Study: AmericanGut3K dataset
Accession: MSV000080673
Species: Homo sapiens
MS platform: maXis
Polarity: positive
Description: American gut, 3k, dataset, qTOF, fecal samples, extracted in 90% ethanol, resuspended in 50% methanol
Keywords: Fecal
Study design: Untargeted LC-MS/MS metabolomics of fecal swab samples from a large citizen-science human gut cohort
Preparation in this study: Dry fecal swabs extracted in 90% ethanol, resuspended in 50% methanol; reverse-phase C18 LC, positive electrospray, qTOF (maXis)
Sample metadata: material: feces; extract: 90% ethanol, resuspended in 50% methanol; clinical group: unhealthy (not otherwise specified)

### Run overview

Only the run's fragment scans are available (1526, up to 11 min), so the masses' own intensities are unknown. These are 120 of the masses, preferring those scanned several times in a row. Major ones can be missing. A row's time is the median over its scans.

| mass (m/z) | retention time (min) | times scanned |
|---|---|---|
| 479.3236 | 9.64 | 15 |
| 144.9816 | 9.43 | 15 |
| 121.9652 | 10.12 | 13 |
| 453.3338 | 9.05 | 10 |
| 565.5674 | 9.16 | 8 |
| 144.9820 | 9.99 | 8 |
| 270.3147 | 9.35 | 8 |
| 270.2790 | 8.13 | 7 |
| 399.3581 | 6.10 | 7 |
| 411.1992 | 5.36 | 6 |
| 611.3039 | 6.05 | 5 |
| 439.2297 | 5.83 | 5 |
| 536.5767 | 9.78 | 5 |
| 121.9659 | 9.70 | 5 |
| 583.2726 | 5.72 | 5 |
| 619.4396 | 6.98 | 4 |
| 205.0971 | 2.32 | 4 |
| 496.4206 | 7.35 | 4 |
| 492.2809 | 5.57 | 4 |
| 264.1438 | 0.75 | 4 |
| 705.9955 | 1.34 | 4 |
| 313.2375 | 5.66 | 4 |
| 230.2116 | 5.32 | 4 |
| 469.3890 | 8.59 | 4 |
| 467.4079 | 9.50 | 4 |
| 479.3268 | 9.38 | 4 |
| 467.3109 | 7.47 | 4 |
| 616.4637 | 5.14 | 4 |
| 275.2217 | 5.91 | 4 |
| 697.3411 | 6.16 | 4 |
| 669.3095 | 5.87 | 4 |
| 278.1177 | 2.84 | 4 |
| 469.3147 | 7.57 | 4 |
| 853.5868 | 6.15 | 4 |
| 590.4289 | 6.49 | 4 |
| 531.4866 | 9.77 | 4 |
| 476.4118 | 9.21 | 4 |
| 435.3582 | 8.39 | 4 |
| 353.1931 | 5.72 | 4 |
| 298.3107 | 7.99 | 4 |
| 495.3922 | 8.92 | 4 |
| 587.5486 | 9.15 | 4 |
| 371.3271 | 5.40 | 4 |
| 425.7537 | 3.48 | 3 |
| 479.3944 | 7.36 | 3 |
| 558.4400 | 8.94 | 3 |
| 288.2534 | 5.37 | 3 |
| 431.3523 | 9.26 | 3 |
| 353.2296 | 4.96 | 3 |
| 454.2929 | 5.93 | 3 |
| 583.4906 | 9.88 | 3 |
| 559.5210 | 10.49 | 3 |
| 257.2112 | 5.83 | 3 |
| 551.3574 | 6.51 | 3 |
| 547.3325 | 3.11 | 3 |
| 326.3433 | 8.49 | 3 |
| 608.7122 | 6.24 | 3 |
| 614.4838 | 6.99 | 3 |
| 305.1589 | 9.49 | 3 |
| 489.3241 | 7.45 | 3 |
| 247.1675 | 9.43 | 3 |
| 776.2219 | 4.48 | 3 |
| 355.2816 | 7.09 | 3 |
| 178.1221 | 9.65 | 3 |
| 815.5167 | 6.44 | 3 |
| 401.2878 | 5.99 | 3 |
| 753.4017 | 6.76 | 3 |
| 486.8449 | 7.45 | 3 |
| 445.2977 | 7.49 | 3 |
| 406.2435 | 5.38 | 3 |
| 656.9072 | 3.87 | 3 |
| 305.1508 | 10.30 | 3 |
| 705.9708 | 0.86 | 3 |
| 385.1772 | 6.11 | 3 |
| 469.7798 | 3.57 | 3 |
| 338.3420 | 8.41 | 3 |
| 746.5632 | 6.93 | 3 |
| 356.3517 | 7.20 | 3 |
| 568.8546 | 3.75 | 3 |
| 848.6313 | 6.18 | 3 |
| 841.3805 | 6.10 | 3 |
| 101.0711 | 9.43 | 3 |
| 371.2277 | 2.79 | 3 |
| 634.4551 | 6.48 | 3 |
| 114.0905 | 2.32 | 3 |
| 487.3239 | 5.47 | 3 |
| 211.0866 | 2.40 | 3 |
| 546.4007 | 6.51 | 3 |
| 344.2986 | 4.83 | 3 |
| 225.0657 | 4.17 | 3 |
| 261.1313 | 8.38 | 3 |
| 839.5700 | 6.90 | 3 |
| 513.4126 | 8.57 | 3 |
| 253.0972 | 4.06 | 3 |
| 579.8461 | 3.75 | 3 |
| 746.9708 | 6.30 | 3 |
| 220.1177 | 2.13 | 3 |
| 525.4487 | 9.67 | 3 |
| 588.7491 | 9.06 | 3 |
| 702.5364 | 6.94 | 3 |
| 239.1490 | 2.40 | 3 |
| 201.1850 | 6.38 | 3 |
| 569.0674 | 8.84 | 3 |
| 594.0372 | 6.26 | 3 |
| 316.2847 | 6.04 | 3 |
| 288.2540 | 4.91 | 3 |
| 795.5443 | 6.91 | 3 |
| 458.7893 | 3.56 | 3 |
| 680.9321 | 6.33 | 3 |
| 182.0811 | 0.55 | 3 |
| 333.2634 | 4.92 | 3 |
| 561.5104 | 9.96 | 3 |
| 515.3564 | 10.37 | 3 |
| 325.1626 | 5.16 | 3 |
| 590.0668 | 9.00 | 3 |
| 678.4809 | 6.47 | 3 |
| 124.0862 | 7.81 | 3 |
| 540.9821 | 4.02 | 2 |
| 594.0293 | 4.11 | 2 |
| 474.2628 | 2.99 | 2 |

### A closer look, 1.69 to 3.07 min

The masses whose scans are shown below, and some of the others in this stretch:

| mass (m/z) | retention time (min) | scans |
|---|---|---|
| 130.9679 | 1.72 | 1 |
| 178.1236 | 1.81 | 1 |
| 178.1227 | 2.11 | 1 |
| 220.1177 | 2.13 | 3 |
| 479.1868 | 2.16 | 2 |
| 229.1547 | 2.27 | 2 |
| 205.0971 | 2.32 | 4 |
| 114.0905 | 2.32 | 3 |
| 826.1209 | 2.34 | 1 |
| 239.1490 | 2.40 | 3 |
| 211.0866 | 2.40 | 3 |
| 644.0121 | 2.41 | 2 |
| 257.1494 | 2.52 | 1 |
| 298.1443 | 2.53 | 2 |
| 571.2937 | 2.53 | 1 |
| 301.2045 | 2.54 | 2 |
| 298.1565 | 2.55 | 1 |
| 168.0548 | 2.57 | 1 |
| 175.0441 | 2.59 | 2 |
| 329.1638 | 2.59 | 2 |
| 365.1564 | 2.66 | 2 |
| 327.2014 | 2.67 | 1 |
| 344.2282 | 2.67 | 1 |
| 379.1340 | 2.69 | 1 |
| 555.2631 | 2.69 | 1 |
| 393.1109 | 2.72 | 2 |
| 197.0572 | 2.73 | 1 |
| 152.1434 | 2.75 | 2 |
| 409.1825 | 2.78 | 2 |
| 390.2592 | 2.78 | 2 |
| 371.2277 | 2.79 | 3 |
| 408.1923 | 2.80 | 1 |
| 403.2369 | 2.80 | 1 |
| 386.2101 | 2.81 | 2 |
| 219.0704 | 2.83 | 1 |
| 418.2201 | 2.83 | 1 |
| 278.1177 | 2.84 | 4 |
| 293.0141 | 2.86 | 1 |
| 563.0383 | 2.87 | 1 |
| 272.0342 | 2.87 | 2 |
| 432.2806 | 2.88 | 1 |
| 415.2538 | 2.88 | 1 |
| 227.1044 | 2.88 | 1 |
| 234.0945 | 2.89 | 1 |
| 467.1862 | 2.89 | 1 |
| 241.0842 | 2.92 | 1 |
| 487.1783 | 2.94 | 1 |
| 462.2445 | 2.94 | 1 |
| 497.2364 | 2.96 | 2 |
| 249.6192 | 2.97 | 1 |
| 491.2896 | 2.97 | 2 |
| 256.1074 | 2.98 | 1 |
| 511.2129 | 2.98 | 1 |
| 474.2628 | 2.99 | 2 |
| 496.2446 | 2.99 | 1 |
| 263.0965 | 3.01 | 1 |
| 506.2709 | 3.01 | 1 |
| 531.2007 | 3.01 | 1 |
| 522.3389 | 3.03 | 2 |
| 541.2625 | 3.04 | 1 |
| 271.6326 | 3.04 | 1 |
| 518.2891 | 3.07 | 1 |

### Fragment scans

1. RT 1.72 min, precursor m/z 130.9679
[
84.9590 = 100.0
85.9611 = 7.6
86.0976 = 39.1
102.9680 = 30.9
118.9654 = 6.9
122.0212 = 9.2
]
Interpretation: Likely inorganic or metal-containing ion.

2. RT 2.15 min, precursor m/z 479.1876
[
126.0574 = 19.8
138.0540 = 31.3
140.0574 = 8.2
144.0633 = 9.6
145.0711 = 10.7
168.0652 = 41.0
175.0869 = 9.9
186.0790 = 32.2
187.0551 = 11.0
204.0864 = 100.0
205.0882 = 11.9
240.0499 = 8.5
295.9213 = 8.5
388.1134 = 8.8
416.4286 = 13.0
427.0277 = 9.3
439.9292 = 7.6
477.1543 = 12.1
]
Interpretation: C19H31N2O12+; most likely C19H30N2O12 as [M+H]+. No structure assigned.
Possible structures (probability):
  (NAG)(NAM)-None, CC(=O)NC1C(OC2C(CO)OC(O)C(NC(C)=O)C2OC(C)C(=O)O)OC(CO)C(O)C1O as [M+H-H2O]+: 15%
  (NAG)(anNAM)-None, CC(=O)NC1C(OC2C3COC(O3)C(NC(C)=O)C2OC(C)C(=O)O)OC(CO)C(O)C1O as [M+H]+: 6%
  beta-MurNAc-(1->4)-GlcpNAc, CC(=O)NC1C(O)OC(CO)C(OC2OC(CO)C(O)C(OC(C)C(=O)O)C2NC(C)=O)C1O as [M+H-H2O]+: 6%
  none of these: 73%
Fragment ions:
  240.0499: C10H10NO6+
  204.0864: C8H14NO5+
  187.0551: C3H11N2O7+
  186.0790: C11H10N2O+•
  175.0869: C10H11N2O+
  168.0652: C8H10NO3+
  138.0540: C7H8NO2+

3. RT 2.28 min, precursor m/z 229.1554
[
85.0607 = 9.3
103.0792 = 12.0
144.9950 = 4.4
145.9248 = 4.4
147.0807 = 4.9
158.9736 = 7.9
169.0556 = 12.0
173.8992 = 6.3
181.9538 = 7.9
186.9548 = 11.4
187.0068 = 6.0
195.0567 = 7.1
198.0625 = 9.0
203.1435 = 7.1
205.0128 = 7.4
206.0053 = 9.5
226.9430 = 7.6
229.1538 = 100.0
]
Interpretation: Best ion formula, uncertain: C11H21N2O3+. A better scan would help confirm this.

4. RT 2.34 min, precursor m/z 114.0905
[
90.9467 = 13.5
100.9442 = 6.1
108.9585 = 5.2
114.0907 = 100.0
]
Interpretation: Best ion formula, uncertain: C6H12NO+. A better scan would help confirm this.

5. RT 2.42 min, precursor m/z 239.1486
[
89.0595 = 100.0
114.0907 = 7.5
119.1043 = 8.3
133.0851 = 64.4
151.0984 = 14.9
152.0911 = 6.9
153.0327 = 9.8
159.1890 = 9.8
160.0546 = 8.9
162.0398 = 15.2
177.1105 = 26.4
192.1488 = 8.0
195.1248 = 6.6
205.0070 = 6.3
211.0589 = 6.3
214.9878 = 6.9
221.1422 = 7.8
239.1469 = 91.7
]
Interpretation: [M+H]+ of C10H22O6, probably pentaethylene glycol, OCCOCCOCCOCCOCCO.
Possible structures for C10H22O6 [M+H]+ (probability):
  pentaethylene glycol, OCCOCCOCCOCCOCCO: 81%
  none of these: 19%
Fragment ions:
  239.1469: C10H23O6+ (precursor)
  89.0595: C4H9O2+ from *CCOCCO

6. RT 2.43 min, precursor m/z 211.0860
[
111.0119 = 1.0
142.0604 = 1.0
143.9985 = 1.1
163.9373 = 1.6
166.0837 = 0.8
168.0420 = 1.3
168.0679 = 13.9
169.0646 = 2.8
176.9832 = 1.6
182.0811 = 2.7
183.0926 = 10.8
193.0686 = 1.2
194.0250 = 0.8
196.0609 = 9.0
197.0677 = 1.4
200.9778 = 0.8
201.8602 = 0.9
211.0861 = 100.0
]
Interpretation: The ion is C13H11N2O+. A better scan would help confirm this.

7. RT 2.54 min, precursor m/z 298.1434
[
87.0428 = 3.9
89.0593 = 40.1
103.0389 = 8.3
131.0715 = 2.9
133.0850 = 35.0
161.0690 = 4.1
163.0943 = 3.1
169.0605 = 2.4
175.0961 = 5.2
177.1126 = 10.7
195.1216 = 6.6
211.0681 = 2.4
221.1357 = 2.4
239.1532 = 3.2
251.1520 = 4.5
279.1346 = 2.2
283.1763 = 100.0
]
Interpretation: Small ions: 103.0389 C4H7O3+, 89.0593 C4H9O2+. Often a marker: 89.0593 (polyethylene glycol unit); isomers are possible.

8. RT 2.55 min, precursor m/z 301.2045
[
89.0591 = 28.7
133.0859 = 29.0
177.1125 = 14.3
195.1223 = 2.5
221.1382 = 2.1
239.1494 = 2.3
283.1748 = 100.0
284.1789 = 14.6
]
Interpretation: Small ions: 89.0591 C4H9O2+. Often a marker: 89.0591 (polyethylene glycol unit); isomers are possible.

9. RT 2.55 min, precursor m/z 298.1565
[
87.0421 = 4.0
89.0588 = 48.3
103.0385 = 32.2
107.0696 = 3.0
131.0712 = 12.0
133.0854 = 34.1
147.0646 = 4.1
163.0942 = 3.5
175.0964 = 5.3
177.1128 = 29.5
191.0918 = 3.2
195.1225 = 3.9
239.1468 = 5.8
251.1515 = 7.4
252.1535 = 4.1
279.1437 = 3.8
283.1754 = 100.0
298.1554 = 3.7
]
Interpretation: Small ions: 89.0588 C4H9O2+. Often a marker: 89.0588 (polyethylene glycol unit); isomers are possible.

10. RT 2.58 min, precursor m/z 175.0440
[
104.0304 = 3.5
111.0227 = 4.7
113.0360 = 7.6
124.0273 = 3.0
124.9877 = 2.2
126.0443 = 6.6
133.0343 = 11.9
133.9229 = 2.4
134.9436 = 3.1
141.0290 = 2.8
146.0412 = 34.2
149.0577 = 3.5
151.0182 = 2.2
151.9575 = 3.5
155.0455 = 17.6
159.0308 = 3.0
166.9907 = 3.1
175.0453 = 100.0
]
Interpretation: Precursor loses C2H2O to 133.0343.

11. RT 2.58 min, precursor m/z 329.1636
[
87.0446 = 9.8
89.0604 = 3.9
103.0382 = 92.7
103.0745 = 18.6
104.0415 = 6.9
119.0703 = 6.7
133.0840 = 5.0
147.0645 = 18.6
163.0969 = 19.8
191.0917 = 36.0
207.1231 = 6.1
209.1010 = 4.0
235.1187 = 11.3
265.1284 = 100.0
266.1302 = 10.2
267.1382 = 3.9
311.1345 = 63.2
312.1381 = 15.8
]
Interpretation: Small ions: 119.0703 C5H11O3+, 103.0382 C4H7O3+, 87.0446 C4H7O2+.

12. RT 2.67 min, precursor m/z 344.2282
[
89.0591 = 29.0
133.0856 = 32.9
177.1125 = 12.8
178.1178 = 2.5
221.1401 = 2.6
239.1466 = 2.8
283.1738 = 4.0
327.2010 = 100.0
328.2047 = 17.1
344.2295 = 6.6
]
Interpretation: C14H30O8, seen as [M+NH4]+; assigned to heptaethylene glycol, OCCOCCOCCOCCOCCOCCOCCO. Class: Organooxygen compounds.
Possible structures for C14H30O8 [M+NH4]+ (probability):
  heptaethylene glycol, OCCOCCOCCOCCOCCOCCOCCO: 97%
  none of these: 3%
Fragment ions:
  344.2295: C14H34NO8+ (precursor)
  327.2010: C14H31O8+ (loss of NH3)
  89.0591: C4H9O2+ from *CCOCCO

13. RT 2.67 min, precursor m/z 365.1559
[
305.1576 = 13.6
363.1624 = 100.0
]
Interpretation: Elutes with scan 12, and the two masses fit one molecule, C14H30O8, as [M+NH4]+ there and [M+K]+ here. That would make the ion C14H30KO8+.

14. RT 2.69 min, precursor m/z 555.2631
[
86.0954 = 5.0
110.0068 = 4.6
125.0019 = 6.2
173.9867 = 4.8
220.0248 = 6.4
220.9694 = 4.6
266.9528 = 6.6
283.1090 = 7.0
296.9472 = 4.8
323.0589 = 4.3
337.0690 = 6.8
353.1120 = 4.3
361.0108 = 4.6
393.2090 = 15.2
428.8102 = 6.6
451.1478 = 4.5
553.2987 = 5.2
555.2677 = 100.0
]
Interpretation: Precursor loses C6H10O5 to 393.2090. Small ions: 86.0954 C5H12N+. Often a marker: 86.0954 (leucine or isoleucine immonium); isomers are possible.

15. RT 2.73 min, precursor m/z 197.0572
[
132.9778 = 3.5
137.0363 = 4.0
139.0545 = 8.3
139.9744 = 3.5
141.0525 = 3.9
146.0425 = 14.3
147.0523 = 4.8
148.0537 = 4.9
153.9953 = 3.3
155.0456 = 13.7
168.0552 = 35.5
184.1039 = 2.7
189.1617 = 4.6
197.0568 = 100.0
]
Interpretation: Best ion formula, uncertain: C11H10NaO2+. Another ion of the same compound would help confirm this.
Fragment ions:
  197.0568: C11H10NaO2+ (precursor)
  168.0552: C10H9NaO+•
  155.0456: C9H8NaO+ (loss of C2H2O)
  139.0545: C11H7+

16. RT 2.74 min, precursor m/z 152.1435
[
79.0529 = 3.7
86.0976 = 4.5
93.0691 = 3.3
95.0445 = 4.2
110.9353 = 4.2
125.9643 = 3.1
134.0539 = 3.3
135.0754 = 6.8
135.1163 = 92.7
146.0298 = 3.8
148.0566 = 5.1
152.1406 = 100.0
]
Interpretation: Tentative formulas, best first: C10H18N+ 0.88. Precursor loses NH3 to 135.1163. Small ions: 135.1163 C10H15+.

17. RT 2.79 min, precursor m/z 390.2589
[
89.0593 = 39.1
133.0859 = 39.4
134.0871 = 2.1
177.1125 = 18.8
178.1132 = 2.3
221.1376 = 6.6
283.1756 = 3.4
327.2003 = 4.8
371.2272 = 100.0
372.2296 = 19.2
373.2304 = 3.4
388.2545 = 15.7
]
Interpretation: Small ions: 89.0593 C4H9O2+. Often a marker: 89.0593 (polyethylene glycol unit); isomers are possible.

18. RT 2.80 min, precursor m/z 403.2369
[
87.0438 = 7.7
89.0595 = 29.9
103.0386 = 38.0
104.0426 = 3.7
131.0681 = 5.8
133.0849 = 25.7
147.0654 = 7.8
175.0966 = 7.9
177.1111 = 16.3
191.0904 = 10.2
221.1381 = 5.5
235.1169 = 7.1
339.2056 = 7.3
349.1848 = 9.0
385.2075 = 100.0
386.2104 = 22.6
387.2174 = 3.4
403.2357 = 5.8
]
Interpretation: Likely magnesium adduct ion: MgC14H36N4O6Na+.

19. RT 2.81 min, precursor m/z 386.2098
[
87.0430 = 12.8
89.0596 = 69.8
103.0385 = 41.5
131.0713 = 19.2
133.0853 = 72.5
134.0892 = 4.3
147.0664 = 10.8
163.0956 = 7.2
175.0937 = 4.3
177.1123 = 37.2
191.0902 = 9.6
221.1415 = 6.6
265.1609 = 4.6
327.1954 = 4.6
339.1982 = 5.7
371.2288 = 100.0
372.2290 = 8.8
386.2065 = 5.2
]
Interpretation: Likely magnesium adduct ion: MgC13H34N2O9+.

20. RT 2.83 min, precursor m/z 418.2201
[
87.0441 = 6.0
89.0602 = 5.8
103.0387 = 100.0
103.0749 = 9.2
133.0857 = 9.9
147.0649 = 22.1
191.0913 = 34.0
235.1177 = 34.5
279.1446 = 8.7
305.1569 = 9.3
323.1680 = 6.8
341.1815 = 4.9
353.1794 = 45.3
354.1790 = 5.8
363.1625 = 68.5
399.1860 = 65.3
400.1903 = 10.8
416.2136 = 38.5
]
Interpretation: Small ions: 103.0387 C4H7O3+, 89.0602 C4H9O2+, 87.0441 C4H7O2+.

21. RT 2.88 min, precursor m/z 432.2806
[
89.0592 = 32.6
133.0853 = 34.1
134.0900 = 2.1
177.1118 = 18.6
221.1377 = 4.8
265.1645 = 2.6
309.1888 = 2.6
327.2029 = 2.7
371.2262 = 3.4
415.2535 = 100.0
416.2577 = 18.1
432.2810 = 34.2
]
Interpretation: [M+NH4]+ of C18H38O10, probably Nonaethylene glycol, OCCOCCOCCOCCOCCOCCOCCOCCOCCO. Class: Organooxygen compounds.
Possible structures for C18H38O10 [M+NH4]+ (probability):
  Nonaethylene glycol, OCCOCCOCCOCCOCCOCCOCCOCCOCCO: 87%
  none of these: 13%
Fragment ions:
  432.2810: C18H42NO10+ (precursor)
  415.2535: C18H39O10+ (loss of NH3)
  89.0592: C4H9O2+ from *CCOCCO

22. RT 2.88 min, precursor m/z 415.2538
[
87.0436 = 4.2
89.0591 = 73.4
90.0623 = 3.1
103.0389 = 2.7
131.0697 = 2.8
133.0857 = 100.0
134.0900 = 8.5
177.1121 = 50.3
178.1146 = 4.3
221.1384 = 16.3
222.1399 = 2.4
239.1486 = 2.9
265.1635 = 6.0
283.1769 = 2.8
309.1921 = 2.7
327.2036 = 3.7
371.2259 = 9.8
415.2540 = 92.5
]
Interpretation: Elutes with scan 21, and together they fit one molecule, C18H38O10, as [M+NH4]+ there and [M+H]+ here. C18H38O10, seen as [M+H]+. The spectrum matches Nonaethylene glycol, OCCOCCOCCOCCOCCOCCOCCOCCOCCO (MSI level 2). (Organic oxygen compounds > Organooxygen compounds).
Fragment ions:
  415.2540: C18H39O10+ (precursor)
  371.2259: C16H35O9+ (loss of C2H4O)
  309.1921: C14H29O7+ from *CCOCCOCCOCCOCCOCCOCCO
  265.1635: C12H25O6+ from *CCOCCOCCOCCOCCOCCO
  239.1486: C10H23O6+ from *OCCOCCOCCOCCOCCO
  131.0697: C6H11O3+
  89.0591: C4H9O2+ from *CCOCCO
  87.0436: C4H7O2+

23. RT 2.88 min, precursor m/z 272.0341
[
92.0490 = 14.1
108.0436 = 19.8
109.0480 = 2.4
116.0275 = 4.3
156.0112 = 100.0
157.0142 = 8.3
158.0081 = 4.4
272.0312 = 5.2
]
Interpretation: Tentative formulas, best first: C9H10N3O5S+ 0.47. Small ions: 92.0490 C6H6N+.

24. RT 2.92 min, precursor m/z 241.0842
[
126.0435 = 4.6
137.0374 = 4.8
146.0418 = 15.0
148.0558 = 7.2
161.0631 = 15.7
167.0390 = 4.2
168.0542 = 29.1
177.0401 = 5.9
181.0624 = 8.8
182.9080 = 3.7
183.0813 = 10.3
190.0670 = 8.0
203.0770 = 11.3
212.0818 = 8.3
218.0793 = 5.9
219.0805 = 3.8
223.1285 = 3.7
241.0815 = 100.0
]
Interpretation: Best ion formula, uncertain: C13H14NaO3+. Another ion of the same compound would help confirm this.

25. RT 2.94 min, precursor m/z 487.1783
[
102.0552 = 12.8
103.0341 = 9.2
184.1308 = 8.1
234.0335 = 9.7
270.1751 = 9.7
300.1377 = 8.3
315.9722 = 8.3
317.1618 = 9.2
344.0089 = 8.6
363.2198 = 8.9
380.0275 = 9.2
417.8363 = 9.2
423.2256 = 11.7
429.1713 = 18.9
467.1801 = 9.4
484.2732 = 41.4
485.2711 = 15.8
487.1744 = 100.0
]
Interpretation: Small ions: 102.0552 C4H8NO2+.

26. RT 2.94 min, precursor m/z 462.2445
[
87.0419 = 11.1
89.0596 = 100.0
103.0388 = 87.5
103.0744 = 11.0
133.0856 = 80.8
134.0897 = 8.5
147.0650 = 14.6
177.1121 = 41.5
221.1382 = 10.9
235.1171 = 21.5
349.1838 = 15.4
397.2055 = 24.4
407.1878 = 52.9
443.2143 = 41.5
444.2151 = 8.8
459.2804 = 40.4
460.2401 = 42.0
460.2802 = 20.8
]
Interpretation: Small ions: 103.0388 C4H7O3+, 89.0596 C4H9O2+. Often a marker: 89.0596 (polyethylene glycol unit); isomers are possible.

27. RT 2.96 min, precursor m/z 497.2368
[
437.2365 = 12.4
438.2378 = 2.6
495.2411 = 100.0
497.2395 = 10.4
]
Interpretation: Best ion formula, uncertain: C20H42KO11+. Another ion of the same compound would help confirm this. Much of the strong signal is not assigned to this ion.

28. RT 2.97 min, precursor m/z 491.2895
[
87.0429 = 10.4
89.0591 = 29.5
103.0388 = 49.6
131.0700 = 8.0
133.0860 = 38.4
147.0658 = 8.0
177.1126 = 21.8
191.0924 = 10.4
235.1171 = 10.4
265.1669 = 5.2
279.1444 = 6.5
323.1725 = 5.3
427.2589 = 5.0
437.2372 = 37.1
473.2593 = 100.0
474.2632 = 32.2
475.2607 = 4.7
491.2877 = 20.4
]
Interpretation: Best ion formula, uncertain: C28H44O5P+. The call may need more than this one scan.

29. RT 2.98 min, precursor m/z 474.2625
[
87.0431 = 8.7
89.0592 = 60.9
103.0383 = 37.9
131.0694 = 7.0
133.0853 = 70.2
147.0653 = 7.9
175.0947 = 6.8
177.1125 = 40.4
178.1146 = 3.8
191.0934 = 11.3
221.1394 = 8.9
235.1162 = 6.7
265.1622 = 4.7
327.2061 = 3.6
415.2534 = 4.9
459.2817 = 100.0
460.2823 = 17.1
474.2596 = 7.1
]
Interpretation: Small ions: 103.0383 C4H7O3+, 89.0592 C4H9O2+, 87.0431 C4H7O2+. Often a marker: 89.0592 (polyethylene glycol unit); isomers are possible.

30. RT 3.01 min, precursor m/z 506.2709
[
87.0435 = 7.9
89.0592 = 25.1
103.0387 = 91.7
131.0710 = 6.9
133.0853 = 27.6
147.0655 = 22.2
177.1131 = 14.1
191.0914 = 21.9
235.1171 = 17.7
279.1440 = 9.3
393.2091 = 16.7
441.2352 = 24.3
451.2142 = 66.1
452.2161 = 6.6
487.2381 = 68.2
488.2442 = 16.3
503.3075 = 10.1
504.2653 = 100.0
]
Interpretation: Small ions: 131.0710 C6H11O3+, 103.0387 C4H7O3+, 89.0592 C4H9O2+, 87.0435 C4H7O2+. Often a marker: 89.0592 (polyethylene glycol unit); isomers are possible.

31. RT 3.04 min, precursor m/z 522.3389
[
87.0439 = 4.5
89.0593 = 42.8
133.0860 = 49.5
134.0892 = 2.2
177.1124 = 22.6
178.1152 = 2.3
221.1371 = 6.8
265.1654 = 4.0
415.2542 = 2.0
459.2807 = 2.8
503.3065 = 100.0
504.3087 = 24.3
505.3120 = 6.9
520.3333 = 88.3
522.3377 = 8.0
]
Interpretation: Best ion formula, uncertain: C22H50NO12+. What was isolated is the M+2 isotope of that ion.

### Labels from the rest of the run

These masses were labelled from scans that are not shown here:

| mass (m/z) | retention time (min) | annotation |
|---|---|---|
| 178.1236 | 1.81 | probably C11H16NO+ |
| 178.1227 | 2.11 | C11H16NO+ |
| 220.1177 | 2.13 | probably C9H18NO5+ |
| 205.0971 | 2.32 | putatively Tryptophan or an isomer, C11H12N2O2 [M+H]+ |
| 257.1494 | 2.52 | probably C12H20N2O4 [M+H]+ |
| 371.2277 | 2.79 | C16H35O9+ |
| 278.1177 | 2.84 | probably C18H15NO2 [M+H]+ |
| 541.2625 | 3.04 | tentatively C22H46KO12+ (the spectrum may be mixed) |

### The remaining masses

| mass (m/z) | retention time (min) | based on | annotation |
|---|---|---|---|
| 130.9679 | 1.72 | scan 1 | probably an inorganic or metal-containing ion |
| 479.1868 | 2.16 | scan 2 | probably C19H30N2O12 [M+H]+ |
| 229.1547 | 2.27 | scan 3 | tentatively C11H21N2O3+ |
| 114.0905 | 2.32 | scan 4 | tentatively C6H12NO+ |
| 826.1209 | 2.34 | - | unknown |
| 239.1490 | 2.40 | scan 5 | likely pentaethylene glycol, C10H22O6 [M+H]+, usually a lab contaminant |
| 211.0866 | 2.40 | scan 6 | probably C13H11N2O+ |
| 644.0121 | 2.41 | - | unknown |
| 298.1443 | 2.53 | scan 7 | unknown |
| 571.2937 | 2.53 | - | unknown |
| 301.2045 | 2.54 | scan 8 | unknown |
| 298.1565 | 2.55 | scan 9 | unknown |
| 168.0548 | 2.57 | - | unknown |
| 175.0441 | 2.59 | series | likely an ethoxylated polymer, in a series 44.026 Da apart in neutral mass |
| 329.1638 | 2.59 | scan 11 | unknown |
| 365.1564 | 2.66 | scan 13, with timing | probably [M+K]+ of the molecule that gives 344.2282 (heptaethylene glycol), usually a lab contaminant |
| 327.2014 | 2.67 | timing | probably [M+H]+ of the molecule that gives 344.2282 (heptaethylene glycol), usually a lab contaminant |
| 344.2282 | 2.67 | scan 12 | heptaethylene glycol, C14H30O8 [M+NH4]+, usually a lab contaminant |
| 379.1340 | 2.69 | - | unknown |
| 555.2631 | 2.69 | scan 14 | unknown |
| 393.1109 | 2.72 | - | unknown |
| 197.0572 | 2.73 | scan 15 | tentatively C11H10NaO2+, in a PEG-type series, so probably a contaminant |
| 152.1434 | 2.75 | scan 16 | unknown |
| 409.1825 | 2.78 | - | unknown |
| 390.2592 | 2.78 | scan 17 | unknown |
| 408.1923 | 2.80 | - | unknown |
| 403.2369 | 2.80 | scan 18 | probably a magnesium adduct ion |
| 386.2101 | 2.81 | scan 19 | probably a magnesium adduct ion |
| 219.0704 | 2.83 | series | likely an ethoxylated polymer, in a series 44.026 Da apart in neutral mass |
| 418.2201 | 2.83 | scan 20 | unknown |
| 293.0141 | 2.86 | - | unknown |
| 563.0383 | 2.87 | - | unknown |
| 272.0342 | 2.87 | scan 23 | unknown |
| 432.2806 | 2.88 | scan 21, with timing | probably [M+NH4]+ of the molecule that gives 415.2538 (putatively Nonaethylene glycol), usually a lab contaminant |
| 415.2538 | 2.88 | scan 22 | putatively Nonaethylene glycol, C18H38O10 [M+H]+, usually a lab contaminant |
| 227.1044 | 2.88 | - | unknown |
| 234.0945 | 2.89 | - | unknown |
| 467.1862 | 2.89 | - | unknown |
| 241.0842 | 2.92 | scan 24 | tentatively C13H14NaO3+, in a PEG-type series, so probably a contaminant |
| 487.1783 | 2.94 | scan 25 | unknown |
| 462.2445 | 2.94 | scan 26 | unknown |
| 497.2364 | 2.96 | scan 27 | tentatively C20H42KO11+ (the spectrum may be mixed) |
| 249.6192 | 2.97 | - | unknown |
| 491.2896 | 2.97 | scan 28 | tentatively C28H44O5P+ |
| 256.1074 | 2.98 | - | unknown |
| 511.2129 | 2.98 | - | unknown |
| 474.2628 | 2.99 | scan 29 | unknown |
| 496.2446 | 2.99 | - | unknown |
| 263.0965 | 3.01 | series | likely an ethoxylated polymer, in a series 44.026 Da apart in neutral mass |
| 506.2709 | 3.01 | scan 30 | unknown |
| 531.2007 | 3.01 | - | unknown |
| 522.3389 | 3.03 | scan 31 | perhaps an isotope peak of C22H50NO12+ |
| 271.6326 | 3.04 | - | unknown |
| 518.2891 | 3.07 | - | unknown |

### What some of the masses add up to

- At 2.67 min, 3 masses probably come from one molecule, heptaethylene glycol (C14H30O8), usually a lab contaminant: 344.2282 [M+NH4]+, 327.2014 [M+H]+ and 365.1564 [M+K]+.
- At 2.88 min, 2 masses probably come from one molecule, putatively Nonaethylene glycol (C18H38O10), usually a lab contaminant: 415.2538 [M+H]+ and 432.2806 [M+NH4]+.